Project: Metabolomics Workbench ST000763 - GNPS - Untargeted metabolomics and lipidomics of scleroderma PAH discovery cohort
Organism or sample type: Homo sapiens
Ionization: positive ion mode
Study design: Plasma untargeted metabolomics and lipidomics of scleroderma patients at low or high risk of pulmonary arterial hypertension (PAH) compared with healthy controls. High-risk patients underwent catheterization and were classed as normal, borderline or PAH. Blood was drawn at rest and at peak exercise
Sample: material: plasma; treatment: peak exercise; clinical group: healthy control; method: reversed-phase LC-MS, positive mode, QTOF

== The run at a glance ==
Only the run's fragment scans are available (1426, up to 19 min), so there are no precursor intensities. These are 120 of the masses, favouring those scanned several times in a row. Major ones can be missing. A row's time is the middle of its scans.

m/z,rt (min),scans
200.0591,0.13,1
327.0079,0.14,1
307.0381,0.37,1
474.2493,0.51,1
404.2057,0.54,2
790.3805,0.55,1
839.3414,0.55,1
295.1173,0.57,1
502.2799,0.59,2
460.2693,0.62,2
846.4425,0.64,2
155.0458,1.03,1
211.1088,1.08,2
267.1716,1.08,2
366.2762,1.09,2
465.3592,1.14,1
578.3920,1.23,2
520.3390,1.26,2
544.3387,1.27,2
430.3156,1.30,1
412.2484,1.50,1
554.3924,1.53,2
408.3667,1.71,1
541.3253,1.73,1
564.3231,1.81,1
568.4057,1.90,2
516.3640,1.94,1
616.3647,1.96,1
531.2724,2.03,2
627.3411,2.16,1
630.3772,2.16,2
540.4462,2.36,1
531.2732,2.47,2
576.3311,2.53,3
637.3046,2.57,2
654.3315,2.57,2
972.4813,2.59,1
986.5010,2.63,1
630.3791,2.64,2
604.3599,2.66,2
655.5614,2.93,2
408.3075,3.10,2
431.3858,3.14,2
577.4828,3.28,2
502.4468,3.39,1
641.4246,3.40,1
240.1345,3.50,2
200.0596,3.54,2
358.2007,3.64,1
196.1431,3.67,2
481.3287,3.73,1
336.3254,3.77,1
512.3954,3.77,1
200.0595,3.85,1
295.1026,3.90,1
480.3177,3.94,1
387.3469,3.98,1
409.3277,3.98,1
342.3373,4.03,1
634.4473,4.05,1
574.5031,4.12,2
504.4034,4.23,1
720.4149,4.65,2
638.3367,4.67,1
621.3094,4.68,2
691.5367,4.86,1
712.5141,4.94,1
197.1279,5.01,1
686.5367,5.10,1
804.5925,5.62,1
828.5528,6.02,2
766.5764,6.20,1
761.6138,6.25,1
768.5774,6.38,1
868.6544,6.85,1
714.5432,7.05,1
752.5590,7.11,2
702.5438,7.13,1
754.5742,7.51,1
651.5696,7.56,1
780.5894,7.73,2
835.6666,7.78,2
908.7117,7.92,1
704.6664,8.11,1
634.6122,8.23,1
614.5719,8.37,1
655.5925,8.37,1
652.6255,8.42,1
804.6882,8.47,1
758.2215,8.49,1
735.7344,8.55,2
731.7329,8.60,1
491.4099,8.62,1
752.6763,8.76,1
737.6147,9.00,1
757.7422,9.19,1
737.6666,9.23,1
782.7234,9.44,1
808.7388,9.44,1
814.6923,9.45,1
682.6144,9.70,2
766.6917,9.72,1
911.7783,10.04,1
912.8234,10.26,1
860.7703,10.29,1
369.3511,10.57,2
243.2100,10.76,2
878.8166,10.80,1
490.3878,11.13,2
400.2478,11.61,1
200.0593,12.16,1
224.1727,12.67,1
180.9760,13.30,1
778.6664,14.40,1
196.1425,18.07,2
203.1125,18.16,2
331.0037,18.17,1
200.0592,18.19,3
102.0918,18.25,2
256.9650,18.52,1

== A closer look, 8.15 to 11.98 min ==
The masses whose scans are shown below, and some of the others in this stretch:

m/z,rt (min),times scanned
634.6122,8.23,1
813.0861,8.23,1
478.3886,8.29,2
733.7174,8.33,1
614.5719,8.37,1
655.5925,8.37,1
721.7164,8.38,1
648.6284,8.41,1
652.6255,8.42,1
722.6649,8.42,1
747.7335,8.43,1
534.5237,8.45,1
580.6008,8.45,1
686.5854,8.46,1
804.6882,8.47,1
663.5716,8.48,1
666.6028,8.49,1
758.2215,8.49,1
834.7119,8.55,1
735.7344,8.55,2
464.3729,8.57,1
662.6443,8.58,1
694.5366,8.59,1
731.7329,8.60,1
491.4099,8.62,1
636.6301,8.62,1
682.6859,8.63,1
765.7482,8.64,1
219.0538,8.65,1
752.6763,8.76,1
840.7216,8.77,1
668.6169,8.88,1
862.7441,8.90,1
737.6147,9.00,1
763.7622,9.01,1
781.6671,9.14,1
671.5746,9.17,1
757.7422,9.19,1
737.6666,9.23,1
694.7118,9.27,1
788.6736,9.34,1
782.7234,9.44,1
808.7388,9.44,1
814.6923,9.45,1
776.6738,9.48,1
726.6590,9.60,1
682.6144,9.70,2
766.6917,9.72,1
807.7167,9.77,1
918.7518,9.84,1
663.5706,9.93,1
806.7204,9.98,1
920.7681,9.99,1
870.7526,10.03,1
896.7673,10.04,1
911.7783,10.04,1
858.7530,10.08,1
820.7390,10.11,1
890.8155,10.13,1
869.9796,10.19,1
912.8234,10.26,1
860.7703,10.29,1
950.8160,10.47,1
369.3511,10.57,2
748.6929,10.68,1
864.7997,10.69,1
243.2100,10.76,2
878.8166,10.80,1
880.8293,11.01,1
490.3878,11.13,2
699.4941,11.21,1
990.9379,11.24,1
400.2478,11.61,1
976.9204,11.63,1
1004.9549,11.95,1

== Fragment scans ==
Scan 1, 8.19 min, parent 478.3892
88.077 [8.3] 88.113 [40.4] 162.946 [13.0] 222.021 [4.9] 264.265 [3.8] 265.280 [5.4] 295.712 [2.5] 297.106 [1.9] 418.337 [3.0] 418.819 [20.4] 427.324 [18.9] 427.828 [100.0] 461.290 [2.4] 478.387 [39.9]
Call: Tentative composition C29H52NO4+. This scan alone may not settle the call. Much of the strong signal is not assigned to this ion.

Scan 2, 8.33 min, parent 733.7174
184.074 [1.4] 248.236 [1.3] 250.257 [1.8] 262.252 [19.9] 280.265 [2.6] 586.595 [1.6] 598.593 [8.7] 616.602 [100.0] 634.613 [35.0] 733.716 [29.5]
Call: Formula candidates: C47H93N2O3+, score 0.73. If right, neutral C47H92N2O3, [M+H]+. Assuming C47H93N2O3+: assigned ions: 634.613 C41H80NO3+, 616.602 C41H78NO2+, 262.252 C18H32N+.

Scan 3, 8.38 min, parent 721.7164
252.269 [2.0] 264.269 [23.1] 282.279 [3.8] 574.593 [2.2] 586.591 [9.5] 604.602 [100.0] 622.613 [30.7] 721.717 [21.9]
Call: Formula candidates: C46H93N2O3+, score 0.29.

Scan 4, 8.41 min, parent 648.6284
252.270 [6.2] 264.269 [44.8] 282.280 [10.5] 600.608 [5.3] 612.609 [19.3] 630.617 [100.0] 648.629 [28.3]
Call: The fragments point to ceramide: Cer 18:1;O2/24:1, C42H81NO3, [M+H]+. Double-bond positions are not determined.
Fragment ions:
- 252.270: C17H34N+
- 264.269: C18H34N+
- 282.280: C18H36NO+
- 600.608: C41H78NO+
- 612.609: C42H78NO+
- 630.617: C42H80NO2+
- 648.629: C42H82NO3+ precursor

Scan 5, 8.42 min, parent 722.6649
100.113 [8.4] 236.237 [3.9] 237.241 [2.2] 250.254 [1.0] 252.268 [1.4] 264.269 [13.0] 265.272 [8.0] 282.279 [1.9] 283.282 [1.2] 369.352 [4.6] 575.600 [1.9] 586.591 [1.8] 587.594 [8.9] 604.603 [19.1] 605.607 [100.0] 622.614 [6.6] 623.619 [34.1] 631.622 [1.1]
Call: Tentative composition C45H88NO5+.

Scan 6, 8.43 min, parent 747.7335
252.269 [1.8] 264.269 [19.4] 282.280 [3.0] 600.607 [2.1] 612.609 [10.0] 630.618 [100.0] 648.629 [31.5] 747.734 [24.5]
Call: A weak lead: Cer 48:3;O2, C48H91NO3, [M+NH4]+. (p = 0.64).
Fragment ions:
- 264.269: C18H34N+
- 630.618: C42H80NO2+
- 648.629: C42H82NO3+
- 747.734: C48H95N2O3+ precursor

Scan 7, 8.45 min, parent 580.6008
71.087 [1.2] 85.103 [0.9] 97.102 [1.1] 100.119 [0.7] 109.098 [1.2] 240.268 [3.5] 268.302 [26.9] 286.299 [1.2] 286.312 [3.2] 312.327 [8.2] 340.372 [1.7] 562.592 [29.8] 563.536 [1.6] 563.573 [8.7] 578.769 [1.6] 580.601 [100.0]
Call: Likely formula C38H77NO2 ([M+H]+, ion C38H78NO2+). This scan alone may not settle the call. (p = 0.83).
Fragment ions:
- 240.268: C16H34N+
- 286.312: C18H40NO+
- 312.327: C20H42NO+
- 562.592: C38H76NO+
- 580.601: C38H78NO2+ precursor
Candidates for C38H77NO2 [M+H]+, with the chance of each:
- N-[(2S,3R)-3-hydroxyoctadecan-2-yl]icosanamide, CCCCCCCCCCCCCCCCCCCC(=O)NC(C)C(O)CCCCCCCCCCCCCCC (0.23)
- N-(1-hydroxyoctadecan-2-yl)icosanamide, CCCCCCCCCCCCCCCCCCCC(=O)NC(CO)CCCCCCCCCCCCCCCC (0.08)
- none of these (0.69)

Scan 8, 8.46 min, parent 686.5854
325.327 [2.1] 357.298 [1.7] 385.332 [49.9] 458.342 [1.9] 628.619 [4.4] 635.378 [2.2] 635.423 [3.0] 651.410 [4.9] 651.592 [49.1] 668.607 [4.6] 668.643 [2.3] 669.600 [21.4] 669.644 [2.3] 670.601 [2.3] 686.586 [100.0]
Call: Appears at about the same time as scan 4, and the two masses fit one molecule, C42H81NO3, as [M+H]+ there and [M+K]+ here. So this ion is probably C42H81KNO3+.

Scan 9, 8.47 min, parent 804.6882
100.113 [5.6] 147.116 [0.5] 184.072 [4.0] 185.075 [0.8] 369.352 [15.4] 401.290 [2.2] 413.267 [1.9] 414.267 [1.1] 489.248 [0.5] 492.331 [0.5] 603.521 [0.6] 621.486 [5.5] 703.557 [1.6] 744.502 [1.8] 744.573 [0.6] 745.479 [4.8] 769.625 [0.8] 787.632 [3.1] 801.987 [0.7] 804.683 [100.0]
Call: Tentative composition C46H95NO7P+. This scan alone may not settle the call. (p = 0.72).
Fragment ions:
- 100.113: C6H14N+
- 369.352: C27H45+
- 621.486: C34H70O7P+
- 804.683: C46H95NO7P+ precursor

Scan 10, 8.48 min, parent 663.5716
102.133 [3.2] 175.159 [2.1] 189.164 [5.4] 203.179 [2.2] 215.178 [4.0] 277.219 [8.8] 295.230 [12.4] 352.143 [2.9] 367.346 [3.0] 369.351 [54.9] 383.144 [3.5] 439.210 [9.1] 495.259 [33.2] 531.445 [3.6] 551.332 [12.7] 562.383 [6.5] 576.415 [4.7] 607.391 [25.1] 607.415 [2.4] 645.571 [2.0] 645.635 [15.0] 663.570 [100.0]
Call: Tentative composition C45H75O3+. This scan alone may not settle the call.

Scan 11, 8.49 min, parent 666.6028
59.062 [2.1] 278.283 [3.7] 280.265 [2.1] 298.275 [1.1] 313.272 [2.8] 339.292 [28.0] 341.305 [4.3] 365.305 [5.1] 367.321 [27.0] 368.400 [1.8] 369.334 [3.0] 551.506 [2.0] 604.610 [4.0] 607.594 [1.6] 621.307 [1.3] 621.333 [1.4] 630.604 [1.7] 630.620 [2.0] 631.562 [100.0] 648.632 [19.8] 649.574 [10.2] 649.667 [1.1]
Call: The ion is C41H80NO5+.

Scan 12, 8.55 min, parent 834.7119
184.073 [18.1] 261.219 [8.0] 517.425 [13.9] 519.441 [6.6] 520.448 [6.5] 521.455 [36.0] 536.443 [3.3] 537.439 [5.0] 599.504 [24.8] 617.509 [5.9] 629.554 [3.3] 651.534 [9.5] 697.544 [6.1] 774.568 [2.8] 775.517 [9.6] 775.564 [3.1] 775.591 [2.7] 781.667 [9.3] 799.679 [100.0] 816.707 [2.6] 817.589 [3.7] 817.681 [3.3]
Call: Tentative composition C51H96NO7+.
Fragment ions:
- 517.425: C33H57O4+
- 519.441: C33H59O4+
- 521.455: C33H61O4+
- 781.667: C51H89O5+
- 799.679: C51H91O6+

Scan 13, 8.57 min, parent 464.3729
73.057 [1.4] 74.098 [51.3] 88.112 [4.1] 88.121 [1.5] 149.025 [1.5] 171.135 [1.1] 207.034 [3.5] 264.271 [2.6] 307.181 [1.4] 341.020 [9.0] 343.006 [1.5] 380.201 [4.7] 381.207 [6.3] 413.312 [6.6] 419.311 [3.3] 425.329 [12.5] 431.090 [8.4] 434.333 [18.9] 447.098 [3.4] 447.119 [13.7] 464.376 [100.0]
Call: Tentative composition C28H50NO4+. This scan alone may not settle the call.

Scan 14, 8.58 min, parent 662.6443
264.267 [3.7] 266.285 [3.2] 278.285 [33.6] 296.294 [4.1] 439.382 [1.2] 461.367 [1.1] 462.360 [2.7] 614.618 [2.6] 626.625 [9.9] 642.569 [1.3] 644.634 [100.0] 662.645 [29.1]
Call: A weak lead: Cer 43:2;O2, C43H83NO3, [M+H]+. (p = 0.59).
Fragment ions:
- 278.285: C19H36N+
- 296.294: C19H38NO+
- 626.625: C43H80NO+
- 644.634: C43H82NO2+
- 662.645: C43H84NO3+ precursor

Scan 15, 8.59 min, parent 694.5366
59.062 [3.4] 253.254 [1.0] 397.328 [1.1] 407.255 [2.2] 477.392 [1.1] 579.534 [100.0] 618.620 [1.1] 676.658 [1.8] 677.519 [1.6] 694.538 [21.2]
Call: The ion is C37H77NO8P+. Another ion of the same compound would help confirm this.

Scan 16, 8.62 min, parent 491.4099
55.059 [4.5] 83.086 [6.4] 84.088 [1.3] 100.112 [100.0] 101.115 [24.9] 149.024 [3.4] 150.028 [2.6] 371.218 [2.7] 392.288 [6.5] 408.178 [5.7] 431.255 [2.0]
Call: Low-mass fragments fit 100.112 C6H14N+, 83.086 C6H11+.

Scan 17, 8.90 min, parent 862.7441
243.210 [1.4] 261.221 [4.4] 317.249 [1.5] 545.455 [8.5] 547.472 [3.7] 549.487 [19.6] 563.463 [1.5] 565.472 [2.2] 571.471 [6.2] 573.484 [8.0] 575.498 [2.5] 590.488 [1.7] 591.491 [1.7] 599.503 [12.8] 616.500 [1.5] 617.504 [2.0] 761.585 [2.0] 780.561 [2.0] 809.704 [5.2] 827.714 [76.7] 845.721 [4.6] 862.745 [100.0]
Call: Likely formula C53H96O7 ([M+NH4]+, ion C53H100NO7+). (p = 0.93).
Fragment ions:
- 261.221: C18H29O+
- 545.455: C35H61O4+
- 547.472: C35H63O4+
- 549.487: C35H65O4+
- 573.484: C37H65O4+
- 809.704: C53H93O5+
- 827.714: C53H95O6+
- 845.721: C53H97O7+
- 862.745: C53H100NO7+ precursor

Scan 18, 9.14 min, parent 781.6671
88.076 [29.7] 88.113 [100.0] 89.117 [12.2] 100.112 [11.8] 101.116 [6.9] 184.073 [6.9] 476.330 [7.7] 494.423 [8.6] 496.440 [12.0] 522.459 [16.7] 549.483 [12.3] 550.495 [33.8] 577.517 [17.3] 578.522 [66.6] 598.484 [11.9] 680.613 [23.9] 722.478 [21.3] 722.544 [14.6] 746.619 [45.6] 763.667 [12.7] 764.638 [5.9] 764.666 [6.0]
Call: Low-mass fragments fit 100.112 C6H14N+, 88.113 C5H14N+, 88.076 C4H10NO+.

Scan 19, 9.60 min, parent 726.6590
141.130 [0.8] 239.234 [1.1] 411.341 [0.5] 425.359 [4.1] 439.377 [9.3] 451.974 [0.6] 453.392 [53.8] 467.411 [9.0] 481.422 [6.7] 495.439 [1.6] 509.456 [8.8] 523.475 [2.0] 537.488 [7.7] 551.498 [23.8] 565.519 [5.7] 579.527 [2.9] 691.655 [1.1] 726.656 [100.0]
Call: Tentative composition C44H88NO6+.
Fragment ions:
- 439.377: C27H51O4+
- 453.392: C28H53O4+
- 467.411: C29H55O4+
- 509.456: C32H61O4+
- 537.488: C34H65O4+
- 565.519: C36H69O4+
- 726.656: C44H88NO6+ precursor

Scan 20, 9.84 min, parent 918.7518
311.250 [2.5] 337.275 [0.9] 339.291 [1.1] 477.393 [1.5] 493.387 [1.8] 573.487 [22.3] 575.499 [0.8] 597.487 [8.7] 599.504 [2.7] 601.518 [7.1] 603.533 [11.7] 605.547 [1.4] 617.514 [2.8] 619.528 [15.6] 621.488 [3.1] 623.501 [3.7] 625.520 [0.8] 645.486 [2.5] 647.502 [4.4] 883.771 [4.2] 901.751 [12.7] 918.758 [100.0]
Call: The ion is C59H100NO6+. (p = 0.97). Likely class: Glycerolipids.
Fragment ions:
- 339.291: C21H39O3+
- 477.393: C30H53O4+
- 493.387: C30H53O5+
- 573.487: C37H65O4+
- 597.487: C39H65O4+
- 599.504: C39H67O4+
- 601.518: C39H69O4+
- 603.533: C39H71O4+
- 605.547: C39H73O4+
- 617.514: C39H69O5+
- 619.528: C39H71O5+
- 621.488: C41H65O4+
- 623.501: C41H67O4+
- 645.486: C43H65O4+
- 647.502: C43H67O4+
- 901.751: C59H99NO5+•
- 918.758: C59H100NO6+ precursor

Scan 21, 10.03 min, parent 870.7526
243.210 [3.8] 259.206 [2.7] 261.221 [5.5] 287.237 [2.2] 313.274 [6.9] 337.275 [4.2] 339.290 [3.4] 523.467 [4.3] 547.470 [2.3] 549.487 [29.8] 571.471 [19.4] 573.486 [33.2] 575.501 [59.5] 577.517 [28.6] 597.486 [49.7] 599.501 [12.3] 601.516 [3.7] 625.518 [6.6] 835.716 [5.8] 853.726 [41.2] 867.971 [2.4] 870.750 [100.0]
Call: triacylglycerol; TG 52:5; C55H96O6; [M+NH4]+.
Fragment ions:
- 243.210: C18H27+
- 259.206: C18H27O+
- 261.221: C18H29O+
- 313.274: C19H37O3+
- 337.275: C21H37O3+
- 339.290: C21H39O3+
- 549.487: C35H65O4+
- 571.471: C37H63O4+
- 573.486: C37H65O4+
- 575.501: C37H67O4+
- 577.517: C37H69O4+
- 597.486: C39H65O4+
- 599.501: C39H67O4+
- 601.516: C39H69O4+
- 625.518: C41H69O4+
- 835.716: C55H95O5+
- 853.726: C55H97O6+
- 870.750: C55H100NO6+ precursor

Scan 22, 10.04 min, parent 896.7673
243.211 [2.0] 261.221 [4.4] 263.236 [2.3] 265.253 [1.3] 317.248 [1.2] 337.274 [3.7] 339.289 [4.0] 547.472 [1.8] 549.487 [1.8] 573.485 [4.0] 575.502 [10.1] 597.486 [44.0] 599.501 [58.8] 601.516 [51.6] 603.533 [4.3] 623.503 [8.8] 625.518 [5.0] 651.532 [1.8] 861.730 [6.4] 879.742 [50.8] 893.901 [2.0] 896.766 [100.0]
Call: [M+NH4]+ of TG 54:6, C57H98O6 (rule-based lipid annotation).
Fragment ions:
- 261.221: C18H29O+
- 337.274: C21H37O3+
- 339.289: C21H39O3+
- 573.485: C37H65O4+
- 575.502: C37H67O4+
- 597.486: C39H65O4+
- 599.501: C39H67O4+
- 601.516: C39H69O4+
- 603.533: C39H71O4+
- 623.503: C41H67O4+
- 625.518: C41H69O4+
- 861.730: C57H97O5+
- 879.742: C57H99O6+
- 896.766: C57H102NO6+ precursor

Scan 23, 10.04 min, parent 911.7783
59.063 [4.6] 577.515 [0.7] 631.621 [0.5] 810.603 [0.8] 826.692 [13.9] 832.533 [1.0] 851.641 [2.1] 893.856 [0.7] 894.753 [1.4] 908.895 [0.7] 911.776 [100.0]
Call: The ion is C57H103N2O6+. Another ion of the same compound would help confirm this. (p = 0.96).
Fragment ions:
- 577.515: C32H69N2O6+
- 826.692: C52H92NO6+
- 894.753: C57H100NO6+
- 911.776: C57H103N2O6+ precursor

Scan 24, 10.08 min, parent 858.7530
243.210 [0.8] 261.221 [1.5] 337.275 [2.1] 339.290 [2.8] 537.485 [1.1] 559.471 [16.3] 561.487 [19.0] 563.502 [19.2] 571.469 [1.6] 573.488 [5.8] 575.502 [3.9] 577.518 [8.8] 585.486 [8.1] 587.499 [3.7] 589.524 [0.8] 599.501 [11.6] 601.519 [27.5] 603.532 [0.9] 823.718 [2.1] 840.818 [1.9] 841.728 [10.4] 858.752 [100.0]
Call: triacylglycerol; TG 51:4; C54H96O6; [M+NH4]+.
Fragment ions:
- 261.221: C18H29O+
- 337.275: C21H37O3+
- 339.290: C21H39O3+
- 537.485: C34H65O4+
- 559.471: C36H63O4+
- 561.487: C36H65O4+
- 563.502: C36H67O4+
- 571.469: C37H63O4+
- 573.488: C37H65O4+
- 575.502: C37H67O4+
- 577.518: C37H69O4+
- 585.486: C38H65O4+
- 599.501: C39H67O4+
- 601.519: C39H69O4+
- 823.718: C54H95O5+
- 841.728: C54H97O6+
- 858.752: C54H100NO6+ precursor

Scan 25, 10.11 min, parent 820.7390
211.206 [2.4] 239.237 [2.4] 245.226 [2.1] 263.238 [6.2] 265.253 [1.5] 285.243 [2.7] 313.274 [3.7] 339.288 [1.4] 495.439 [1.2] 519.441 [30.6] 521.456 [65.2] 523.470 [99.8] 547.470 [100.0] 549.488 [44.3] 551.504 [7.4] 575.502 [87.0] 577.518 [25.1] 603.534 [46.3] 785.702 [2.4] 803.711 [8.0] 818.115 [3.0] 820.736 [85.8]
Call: [M+NH4]+ of TG 48:2, C51H94O6 (rule-based lipid annotation).
Fragment ions:
- 263.238: C18H31O+
- 519.441: C33H59O4+
- 521.456: C33H61O4+
- 523.470: C33H63O4+
- 547.470: C35H63O4+
- 549.488: C35H65O4+
- 551.504: C35H67O4+
- 575.502: C37H67O4+
- 577.518: C37H69O4+
- 603.534: C39H71O4+
- 803.711: C51H95O6+
- 820.736: C51H98NO6+ precursor

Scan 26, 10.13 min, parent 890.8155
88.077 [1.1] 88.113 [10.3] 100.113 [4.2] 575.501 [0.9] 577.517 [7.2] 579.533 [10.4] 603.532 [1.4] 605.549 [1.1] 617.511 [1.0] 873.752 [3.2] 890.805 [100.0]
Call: The ion is C56H108NO6+. (p = 0.97). Likely class: Glycerolipids.
Fragment ions:
- 575.501: C37H67O4+
- 577.517: C37H69O4+
- 579.533: C37H71O4+
- 603.532: C39H71O4+
- 605.549: C39H73O4+

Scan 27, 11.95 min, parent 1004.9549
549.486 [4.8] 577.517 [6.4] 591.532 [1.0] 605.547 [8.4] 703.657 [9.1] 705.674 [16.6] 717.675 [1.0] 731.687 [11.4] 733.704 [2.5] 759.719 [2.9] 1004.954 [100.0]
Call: triacylglycerol; TG 61:1; C64H122O6; [M+NH4]+.
Fragment ions:
- 577.517: C37H69O4+
- 591.532: C38H71O4+
- 605.547: C39H73O4+
- 703.657: C46H87O4+
- 705.674: C46H89O4+
- 717.675: C47H89O4+
- 733.704: C48H93O4+
- 759.719: C50H95O4+
- 1004.954: C64H126NO6+ precursor

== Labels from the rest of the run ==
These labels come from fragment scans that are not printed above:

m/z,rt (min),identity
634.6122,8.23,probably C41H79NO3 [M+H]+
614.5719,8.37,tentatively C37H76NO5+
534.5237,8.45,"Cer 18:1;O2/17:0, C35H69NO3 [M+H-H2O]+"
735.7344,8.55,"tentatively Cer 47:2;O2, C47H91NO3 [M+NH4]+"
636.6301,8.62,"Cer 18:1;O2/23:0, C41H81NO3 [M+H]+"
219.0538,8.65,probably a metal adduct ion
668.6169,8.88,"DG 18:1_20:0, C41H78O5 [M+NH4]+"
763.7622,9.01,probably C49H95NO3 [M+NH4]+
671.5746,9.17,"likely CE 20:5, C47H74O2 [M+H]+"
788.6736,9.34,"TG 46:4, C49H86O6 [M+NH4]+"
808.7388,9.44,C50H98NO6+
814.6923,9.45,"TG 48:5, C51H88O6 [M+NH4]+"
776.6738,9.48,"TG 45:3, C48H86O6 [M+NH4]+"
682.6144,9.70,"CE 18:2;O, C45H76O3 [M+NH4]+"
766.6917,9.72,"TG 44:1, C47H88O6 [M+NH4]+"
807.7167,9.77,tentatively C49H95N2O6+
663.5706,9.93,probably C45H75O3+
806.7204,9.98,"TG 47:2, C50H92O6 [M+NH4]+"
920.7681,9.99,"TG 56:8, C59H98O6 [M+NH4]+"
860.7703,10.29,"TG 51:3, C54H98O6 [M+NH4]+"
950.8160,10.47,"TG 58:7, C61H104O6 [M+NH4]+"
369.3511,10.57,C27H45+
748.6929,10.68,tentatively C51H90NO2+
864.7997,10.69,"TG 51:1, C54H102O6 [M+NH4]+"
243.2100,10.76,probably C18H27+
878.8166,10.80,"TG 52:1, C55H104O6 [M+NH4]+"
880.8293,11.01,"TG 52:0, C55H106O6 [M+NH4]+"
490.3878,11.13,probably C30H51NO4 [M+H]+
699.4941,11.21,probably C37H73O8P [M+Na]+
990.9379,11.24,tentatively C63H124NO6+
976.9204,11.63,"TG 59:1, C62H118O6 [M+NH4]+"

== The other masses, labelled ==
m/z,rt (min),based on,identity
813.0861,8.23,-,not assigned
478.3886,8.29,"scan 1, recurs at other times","tentatively C29H52NO4+ (the spectrum may be mixed) (perhaps background, or a peak's tail)"
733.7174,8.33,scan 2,not assigned
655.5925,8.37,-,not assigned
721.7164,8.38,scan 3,not assigned
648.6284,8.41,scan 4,"Cer 18:1;O2/24:1, C42H81NO3 [M+H]+"
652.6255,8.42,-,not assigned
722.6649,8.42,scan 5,tentatively C45H88NO5+
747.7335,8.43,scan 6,"tentatively Cer 48:3;O2, C48H91NO3 [M+NH4]+"
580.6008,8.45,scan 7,probably C38H77NO2 [M+H]+
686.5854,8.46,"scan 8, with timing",probably [M+K]+ of the molecule that gives 648.6284 (Cer 18:1;O2/24:1)
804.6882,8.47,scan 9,tentatively C46H95NO7P+
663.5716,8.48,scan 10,tentatively C45H75O3+
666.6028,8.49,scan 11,probably C41H80NO5+
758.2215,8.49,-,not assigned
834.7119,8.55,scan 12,tentatively C51H96NO7+
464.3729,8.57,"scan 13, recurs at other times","tentatively C28H50NO4+ (perhaps background, or a peak's tail)"
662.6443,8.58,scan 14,"tentatively Cer 43:2;O2, C43H83NO3 [M+H]+"
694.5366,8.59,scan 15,probably C37H77NO8P+
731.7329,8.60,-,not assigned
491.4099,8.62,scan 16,not assigned
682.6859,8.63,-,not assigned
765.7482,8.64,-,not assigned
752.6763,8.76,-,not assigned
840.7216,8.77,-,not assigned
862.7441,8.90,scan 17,probably C53H96O7 [M+NH4]+
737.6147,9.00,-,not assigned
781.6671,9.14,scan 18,not assigned
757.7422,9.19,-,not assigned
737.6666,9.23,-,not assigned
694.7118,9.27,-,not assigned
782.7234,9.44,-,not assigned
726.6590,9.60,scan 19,tentatively C44H88NO6+
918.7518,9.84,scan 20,C59H100NO6+
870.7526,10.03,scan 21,"TG 52:5, C55H96O6 [M+NH4]+"
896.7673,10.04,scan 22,"TG 54:6, C57H98O6 [M+NH4]+"
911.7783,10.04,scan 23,probably C57H103N2O6+
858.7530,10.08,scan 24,"TG 51:4, C54H96O6 [M+NH4]+"
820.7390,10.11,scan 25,"TG 48:2, C51H94O6 [M+NH4]+"
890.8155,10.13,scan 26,C56H108NO6+
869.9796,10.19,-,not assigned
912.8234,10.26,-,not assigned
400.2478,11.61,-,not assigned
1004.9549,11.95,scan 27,"TG 61:1, C64H122O6 [M+NH4]+"

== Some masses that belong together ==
- At 8.41 min, 2 masses probably come from one molecule, Cer 18:1;O2/24:1 (C42H81NO3): 648.6284 [M+H]+ and 686.5854 [M+K]+.